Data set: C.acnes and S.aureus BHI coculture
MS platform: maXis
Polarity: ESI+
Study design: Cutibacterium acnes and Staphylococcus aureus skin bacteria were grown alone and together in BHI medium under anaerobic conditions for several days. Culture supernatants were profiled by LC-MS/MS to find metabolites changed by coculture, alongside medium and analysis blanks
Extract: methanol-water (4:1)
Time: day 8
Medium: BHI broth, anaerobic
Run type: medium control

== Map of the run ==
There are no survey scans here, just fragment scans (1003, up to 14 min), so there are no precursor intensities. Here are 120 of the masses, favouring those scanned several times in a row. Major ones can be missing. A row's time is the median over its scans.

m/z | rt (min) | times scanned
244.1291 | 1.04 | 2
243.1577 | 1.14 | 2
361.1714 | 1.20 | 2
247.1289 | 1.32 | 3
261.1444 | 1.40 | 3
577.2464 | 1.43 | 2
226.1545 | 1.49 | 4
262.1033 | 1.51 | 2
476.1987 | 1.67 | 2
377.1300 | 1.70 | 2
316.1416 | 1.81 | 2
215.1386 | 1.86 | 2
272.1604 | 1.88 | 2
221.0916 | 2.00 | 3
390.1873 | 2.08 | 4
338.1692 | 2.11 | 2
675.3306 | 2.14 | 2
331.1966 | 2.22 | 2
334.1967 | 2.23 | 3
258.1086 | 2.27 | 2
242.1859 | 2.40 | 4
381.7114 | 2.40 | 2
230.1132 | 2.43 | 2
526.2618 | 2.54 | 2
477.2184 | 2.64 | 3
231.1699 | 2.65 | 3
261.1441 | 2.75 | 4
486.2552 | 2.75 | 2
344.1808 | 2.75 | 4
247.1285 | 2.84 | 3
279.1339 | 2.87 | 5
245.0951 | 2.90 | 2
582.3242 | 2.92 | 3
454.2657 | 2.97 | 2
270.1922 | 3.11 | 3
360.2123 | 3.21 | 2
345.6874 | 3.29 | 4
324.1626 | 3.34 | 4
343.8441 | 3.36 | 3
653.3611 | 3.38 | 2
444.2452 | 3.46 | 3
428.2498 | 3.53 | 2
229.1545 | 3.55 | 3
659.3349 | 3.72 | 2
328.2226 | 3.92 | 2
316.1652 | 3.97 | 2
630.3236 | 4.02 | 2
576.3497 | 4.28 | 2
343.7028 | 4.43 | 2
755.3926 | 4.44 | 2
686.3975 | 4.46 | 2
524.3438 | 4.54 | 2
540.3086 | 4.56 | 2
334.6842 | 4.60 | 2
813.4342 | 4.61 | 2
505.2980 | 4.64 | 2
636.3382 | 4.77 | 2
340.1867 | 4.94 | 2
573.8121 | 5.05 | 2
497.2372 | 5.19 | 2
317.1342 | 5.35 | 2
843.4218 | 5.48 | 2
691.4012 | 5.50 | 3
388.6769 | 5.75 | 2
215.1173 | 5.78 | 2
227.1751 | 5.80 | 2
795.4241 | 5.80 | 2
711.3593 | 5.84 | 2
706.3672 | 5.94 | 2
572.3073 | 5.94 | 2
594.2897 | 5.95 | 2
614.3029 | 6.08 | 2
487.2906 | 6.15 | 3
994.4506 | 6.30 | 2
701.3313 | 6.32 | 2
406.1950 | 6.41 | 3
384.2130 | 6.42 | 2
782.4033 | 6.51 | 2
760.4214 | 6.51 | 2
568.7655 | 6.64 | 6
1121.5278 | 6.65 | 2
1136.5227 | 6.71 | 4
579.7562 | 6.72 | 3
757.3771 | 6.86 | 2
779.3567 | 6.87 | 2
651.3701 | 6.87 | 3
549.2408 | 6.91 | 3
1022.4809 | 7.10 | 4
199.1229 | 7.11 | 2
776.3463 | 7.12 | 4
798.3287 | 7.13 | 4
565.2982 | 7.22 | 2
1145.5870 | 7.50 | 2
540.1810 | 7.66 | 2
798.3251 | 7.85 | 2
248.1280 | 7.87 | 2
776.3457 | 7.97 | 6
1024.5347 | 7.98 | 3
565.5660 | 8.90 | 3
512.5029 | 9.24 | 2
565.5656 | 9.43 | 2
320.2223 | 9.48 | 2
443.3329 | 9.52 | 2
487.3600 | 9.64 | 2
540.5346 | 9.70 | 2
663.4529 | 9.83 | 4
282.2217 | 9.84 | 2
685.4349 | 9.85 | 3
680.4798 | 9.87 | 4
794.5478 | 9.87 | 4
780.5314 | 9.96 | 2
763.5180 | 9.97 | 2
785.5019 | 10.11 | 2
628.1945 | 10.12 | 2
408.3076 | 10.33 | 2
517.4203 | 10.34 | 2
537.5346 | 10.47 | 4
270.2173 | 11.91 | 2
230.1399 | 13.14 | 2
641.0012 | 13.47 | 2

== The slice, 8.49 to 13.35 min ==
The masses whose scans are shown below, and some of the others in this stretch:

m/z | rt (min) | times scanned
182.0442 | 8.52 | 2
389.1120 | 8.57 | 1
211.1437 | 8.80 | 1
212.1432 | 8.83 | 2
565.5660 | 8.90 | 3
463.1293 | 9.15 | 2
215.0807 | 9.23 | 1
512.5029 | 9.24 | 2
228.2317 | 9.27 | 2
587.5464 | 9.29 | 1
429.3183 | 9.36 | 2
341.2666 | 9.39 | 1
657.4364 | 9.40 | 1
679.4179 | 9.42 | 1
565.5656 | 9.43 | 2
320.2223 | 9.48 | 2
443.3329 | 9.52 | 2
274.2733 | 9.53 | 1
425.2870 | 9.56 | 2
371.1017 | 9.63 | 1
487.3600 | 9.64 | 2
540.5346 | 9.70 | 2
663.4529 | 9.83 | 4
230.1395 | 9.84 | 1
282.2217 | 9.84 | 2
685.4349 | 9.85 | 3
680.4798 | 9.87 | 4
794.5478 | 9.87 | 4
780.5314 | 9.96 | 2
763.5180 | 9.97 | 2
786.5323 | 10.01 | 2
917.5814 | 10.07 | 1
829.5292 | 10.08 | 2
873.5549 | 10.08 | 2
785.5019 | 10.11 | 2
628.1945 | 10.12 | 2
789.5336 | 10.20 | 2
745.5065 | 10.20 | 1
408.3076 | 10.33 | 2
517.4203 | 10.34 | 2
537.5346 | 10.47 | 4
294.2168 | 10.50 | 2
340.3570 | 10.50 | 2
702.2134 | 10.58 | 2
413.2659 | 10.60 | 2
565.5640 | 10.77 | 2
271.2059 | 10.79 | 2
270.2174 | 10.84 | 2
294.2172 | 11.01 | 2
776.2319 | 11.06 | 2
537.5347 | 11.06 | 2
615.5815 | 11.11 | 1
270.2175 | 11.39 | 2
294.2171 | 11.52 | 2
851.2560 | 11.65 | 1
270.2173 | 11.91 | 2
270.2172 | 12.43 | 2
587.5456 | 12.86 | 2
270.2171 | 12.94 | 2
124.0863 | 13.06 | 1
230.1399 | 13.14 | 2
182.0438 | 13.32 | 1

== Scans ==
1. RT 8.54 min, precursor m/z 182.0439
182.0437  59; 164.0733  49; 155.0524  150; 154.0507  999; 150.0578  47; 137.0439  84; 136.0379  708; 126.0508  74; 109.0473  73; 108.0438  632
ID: Tentative composition C8H8NO4+. The call may need more than this one scan.
Peaks: 182.0437 C8H8NO4+ (precursor); 136.0379 C7H6NO2+; 108.0438 C6H6NO+

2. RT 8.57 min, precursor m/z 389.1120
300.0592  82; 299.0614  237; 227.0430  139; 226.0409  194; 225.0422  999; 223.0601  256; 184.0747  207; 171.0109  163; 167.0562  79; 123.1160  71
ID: Tentative composition C22H17N2O5+.

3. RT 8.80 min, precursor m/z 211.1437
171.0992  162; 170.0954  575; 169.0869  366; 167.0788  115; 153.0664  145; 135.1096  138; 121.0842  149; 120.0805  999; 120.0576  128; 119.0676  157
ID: The ion is C11H19N2O2+.

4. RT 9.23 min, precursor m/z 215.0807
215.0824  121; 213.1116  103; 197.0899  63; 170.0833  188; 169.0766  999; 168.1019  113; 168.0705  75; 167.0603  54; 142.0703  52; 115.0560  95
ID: The ion is C12H11N2O2+. This scan alone may not settle the call.

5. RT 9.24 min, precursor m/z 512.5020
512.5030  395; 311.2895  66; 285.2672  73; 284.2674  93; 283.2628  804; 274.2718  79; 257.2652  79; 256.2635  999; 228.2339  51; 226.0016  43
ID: The ion is C32H66NO3+. This scan alone may not settle the call.

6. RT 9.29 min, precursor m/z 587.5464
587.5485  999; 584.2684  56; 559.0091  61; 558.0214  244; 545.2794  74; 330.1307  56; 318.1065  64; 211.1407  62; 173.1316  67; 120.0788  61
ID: The ion is C36H72N2NaO2+. Another ion of the same compound would help confirm this.

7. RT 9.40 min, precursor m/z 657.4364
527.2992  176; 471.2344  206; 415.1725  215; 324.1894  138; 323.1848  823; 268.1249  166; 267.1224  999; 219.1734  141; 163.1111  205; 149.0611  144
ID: [M+H]+ of C39H60O8; best candidate, uncertain: CC(C)(C)c1cc(CCC(=O)OCC(CO)(CO)COC(=O)CCc2cc(C(C)(C)C)c(O)c(C(C)(C)C)c2)cc(C(C)(C)C)c1O.
Peaks: 527.2992 C31H43O7+; 471.2344 C27H35O7+; 415.1725 C23H27O7+; 323.1848 C18H27O5+; 267.1224 C14H19O5+; 219.1734 C15H23O+; 163.1111 C11H15O+
Possible structures for C39H60O8 [M+H]+ (probability): CC(C)(C)c1cc(CCC(=O)OCC(CO)(CO)COC(=O)CCc2cc(C(C)(C)C)c(O)c(C(C)(C)C)c2)cc(C(C)(C)C)c1O (0.63); CC(C)(C)c1cc(CCC(=O)OCC(C)(COC(=O)CCc2cc(C(C)(C)C)c(O)c(C(C)(C)C)c2)C(O)O)cc(C(C)(C)C)c1O (0.07); other (0.30)

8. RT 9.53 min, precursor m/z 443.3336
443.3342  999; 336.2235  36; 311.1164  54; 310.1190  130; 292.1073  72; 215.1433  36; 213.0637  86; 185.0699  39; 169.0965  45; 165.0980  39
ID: The ion is C23H48NaO6+. Another ion of the same compound would help confirm this.

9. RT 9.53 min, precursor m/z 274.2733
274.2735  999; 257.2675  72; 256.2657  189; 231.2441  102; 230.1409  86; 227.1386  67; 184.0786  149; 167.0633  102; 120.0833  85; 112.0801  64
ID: Tentative composition C16H36NO2+. This scan alone may not settle the call.

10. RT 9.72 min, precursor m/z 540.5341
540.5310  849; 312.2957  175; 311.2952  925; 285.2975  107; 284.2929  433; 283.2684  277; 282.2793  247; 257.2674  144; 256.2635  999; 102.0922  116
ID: Tentative composition C34H70NO3+. This scan alone may not settle the call.

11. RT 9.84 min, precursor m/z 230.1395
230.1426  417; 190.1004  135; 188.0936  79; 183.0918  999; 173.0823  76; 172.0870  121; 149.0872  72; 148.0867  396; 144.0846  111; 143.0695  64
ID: Tentative composition C12H16N5+. Another ion of the same compound would help confirm this.

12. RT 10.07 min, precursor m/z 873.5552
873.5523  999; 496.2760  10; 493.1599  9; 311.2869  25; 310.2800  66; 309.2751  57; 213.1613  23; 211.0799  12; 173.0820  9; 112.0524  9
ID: Tentative composition C44H82NaO15+. Another ion of the same compound would help confirm this.

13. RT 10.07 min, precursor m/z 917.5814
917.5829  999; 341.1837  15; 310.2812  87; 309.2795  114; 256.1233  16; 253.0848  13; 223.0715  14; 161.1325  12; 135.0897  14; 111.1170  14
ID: By mass alone: 161.1325 C12H17+, 111.1170 C8H15+.

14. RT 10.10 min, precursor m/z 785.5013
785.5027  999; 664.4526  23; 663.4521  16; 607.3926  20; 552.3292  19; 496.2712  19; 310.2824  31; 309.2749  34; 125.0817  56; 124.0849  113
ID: By mass alone: 125.0817 C5H9N4+.

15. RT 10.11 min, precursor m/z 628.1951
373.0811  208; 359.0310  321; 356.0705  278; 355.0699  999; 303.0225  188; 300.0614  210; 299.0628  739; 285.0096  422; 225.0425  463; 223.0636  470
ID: Reads as siloxane background ion.

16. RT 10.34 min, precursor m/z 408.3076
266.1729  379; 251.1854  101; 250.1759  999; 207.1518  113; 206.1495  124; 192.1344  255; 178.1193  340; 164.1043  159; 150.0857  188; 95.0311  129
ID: No annotation.

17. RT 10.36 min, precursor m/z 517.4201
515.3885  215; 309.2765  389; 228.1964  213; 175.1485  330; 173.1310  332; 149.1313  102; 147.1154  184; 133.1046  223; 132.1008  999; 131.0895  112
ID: Tentative composition C28H57N2O6+.
Peaks: 309.2765 C20H37O2+; 173.1310 C13H17+; 149.1313 C11H17+; 147.1154 C11H15+; 132.1008 C6H14NO2+
Possible structures for C28H56N2O6 [M+H]+ (probability): CCCCCCCCCCC1COCCN2CCOCCOCCN(CCOCCOCC2)CCO1 (0.14); CCCCCCC(CCCCCCCCC(=O)OC)OC(=O)OCCN(CCO)CCN(CC)CC (0.03); other (0.83)

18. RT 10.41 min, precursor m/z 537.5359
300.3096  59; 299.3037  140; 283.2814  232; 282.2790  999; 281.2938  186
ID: [M+H]+ of C34H68N2O2; a weak lead is N-[2-(hexadecanoylamino)ethyl]hexadecanamide, CCCCCCCCCCCCCCCC(=O)NCCNC(=O)CCCCCCCCCCCCCCC or something close to it. Class: Fatty Acyls.
Peaks: 299.3037 C18H39N2O+; 282.2790 C18H36NO+; 281.2938 C18H37N2+

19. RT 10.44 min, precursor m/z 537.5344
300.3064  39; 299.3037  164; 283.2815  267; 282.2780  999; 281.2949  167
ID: [M+H]+ of C34H68N2O2; a weak lead is N-[2-(hexadecanoylamino)ethyl]hexadecanamide, CCCCCCCCCCCCCCCC(=O)NCCNC(=O)CCCCCCCCCCCCCCC or something close to it.
Peaks: 299.3037 C18H39N2O+; 282.2780 C18H36NO+; 281.2949 C18H37N2+

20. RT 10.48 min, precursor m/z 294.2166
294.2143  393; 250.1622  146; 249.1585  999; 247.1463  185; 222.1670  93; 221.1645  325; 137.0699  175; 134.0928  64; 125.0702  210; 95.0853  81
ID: Neutral losses: C2H7N to 249.1585. By mass alone: 125.0702 C6H9N2O+, 95.0853 C7H11+. Candidate ion formulas, none certain: C16H28N3O2+, score 0.15.

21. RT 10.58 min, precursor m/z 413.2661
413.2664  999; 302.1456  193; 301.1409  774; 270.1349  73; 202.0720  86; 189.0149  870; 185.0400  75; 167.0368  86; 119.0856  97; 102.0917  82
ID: [M+Na]+ of C24H38O4; a weak lead is Dioctyl Phthalate, CCCCCCCCOC(=O)c1ccccc1C(=O)OCCCCCCCC or something close to it.
Peaks: 413.2664 C24H38NaO4+ (precursor); 301.1409 C16H22NaO4+; 189.0149 C8H6NaO4+; 119.0856 C9H11+
Possible structures for C24H38O4 [M+Na]+ (probability): Dioctyl Phthalate, CCCCCCCCOC(=O)c1ccccc1C(=O)OCCCCCCCC (0.45); Diisooctyl phthalate, CC(C)CCCCCOC(=O)c1ccccc1C(=O)OCCCCCC(C)C (0.07); other (0.48)

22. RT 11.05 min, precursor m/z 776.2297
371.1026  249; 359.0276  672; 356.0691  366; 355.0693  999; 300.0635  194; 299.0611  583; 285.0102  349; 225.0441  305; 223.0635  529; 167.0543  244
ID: Reads as siloxane background ion.

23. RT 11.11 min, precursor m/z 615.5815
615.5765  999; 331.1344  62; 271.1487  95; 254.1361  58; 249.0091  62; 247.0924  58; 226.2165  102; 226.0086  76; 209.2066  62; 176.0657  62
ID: Tentative composition C38H76N2NaO2+. Another ion of the same compound would help confirm this.

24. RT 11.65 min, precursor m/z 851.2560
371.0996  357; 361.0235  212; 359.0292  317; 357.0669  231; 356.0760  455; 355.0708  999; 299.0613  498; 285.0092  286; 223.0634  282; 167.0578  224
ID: Reads as siloxane background ion.

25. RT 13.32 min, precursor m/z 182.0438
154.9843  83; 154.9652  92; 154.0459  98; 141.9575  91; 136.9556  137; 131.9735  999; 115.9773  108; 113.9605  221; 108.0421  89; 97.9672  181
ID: Tentative composition C8H8NO4+. This scan alone may not settle the call. Much of the strong signal is not assigned to this ion.

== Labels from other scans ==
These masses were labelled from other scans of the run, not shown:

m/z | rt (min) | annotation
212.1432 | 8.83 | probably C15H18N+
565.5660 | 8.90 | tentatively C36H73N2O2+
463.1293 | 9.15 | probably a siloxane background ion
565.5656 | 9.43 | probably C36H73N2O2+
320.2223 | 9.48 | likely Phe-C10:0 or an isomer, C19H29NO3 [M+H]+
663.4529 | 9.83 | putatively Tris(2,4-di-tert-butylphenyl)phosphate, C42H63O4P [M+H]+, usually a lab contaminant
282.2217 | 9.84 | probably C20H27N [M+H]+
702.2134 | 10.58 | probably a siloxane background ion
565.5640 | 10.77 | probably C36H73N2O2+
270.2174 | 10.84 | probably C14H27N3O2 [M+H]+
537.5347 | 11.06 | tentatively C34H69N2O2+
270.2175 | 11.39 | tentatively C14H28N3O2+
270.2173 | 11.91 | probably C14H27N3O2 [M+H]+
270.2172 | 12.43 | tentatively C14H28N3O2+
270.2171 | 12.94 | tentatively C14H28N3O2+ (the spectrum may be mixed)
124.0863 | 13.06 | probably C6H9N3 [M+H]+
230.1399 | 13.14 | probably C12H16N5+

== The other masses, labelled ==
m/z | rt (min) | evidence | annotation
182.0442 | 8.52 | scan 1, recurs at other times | tentatively C8H8NO4+ (perhaps background, or a peak's tail)
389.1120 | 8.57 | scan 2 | tentatively C22H17N2O5+
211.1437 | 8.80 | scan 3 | probably C11H19N2O2+
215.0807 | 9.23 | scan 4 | probably C12H11N2O2+
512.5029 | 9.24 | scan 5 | probably C32H66NO3+
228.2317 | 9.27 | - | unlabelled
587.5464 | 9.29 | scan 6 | probably C36H72N2NaO2+
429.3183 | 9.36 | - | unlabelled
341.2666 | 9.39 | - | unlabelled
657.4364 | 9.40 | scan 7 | tentatively CC(C)(C)c1cc(CCC(=O)OCC(CO)(CO)COC(=O)CCc2cc(C(C)(C)C)c(O)c(C(C)(C)C)c2)cc(C(C)(C)C)c1O, C39H60O8 [M+H]+, usually a lab contaminant
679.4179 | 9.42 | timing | probably [M+Na]+ of the molecule that gives 657.4364 (C39H60O8), usually a lab contaminant
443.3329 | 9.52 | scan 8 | probably C23H48NaO6+
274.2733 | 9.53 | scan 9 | tentatively C16H36NO2+
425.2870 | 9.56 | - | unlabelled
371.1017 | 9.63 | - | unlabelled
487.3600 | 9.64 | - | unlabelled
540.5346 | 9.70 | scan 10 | tentatively C34H70NO3+
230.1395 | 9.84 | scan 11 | tentatively C12H16N5+
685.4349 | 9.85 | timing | probably [M+Na]+ of the molecule that gives 663.4529 (putatively Tris(2,4-di-tert-butylphenyl)phosphate), usually a lab contaminant
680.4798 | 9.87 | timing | probably [M+NH4]+ of the molecule that gives 663.4529 (putatively Tris(2,4-di-tert-butylphenyl)phosphate), usually a lab contaminant
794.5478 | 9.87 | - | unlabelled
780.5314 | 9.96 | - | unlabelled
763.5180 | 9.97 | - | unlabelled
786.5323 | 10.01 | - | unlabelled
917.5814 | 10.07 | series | likely an ethoxylated polymer, one of a series 44.026 Da apart in neutral mass
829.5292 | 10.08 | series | likely an ethoxylated polymer, one of a series 44.026 Da apart in neutral mass
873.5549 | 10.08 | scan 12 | tentatively C44H82NaO15+, in a PEG-type series, so probably a contaminant
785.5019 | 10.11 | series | likely an ethoxylated polymer, one of a series 44.026 Da apart in neutral mass
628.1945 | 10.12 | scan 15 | probably a siloxane background ion
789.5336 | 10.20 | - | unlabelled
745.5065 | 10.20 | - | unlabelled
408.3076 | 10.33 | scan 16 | unlabelled
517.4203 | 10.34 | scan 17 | tentatively C28H57N2O6+
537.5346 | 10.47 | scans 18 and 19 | tentatively N-[2-(hexadecanoylamino)ethyl]hexadecanamide or an isomer, C34H68N2O2 [M+H]+, usually a lab contaminant
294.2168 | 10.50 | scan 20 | unlabelled
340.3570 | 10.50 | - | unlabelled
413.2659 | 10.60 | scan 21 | tentatively Dioctyl Phthalate or an isomer, C24H38O4 [M+Na]+, usually a lab contaminant
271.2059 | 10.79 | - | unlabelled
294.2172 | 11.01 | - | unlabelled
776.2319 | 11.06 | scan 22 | probably a siloxane background ion
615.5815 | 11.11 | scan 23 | tentatively C38H76N2NaO2+
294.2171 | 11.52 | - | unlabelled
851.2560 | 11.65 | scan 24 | probably a siloxane background ion
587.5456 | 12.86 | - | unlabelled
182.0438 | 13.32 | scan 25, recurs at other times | tentatively C8H8NO4+ (the spectrum may be mixed) (perhaps background, or a peak's tail)

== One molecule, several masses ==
- At 9.40 min, 2 masses probably come from one molecule, tentatively CC(C)(C)c1cc(CCC(=O)OCC(CO)(CO)COC(=O)CCc2cc(C(C)(C)C)c(O)c(C(C)(C)C)c2)cc(C(C)(C)C)c1O (C39H60O8), usually a lab contaminant: 657.4364 [M+H]+ and 679.4179 [M+Na]+.
- At 9.83 min, 3 masses probably come from one molecule, putatively Tris(2,4-di-tert-butylphenyl)phosphate (C42H63O4P), usually a lab contaminant: 663.4529 [M+H]+, 685.4349 [M+Na]+ and 680.4798 [M+NH4]+.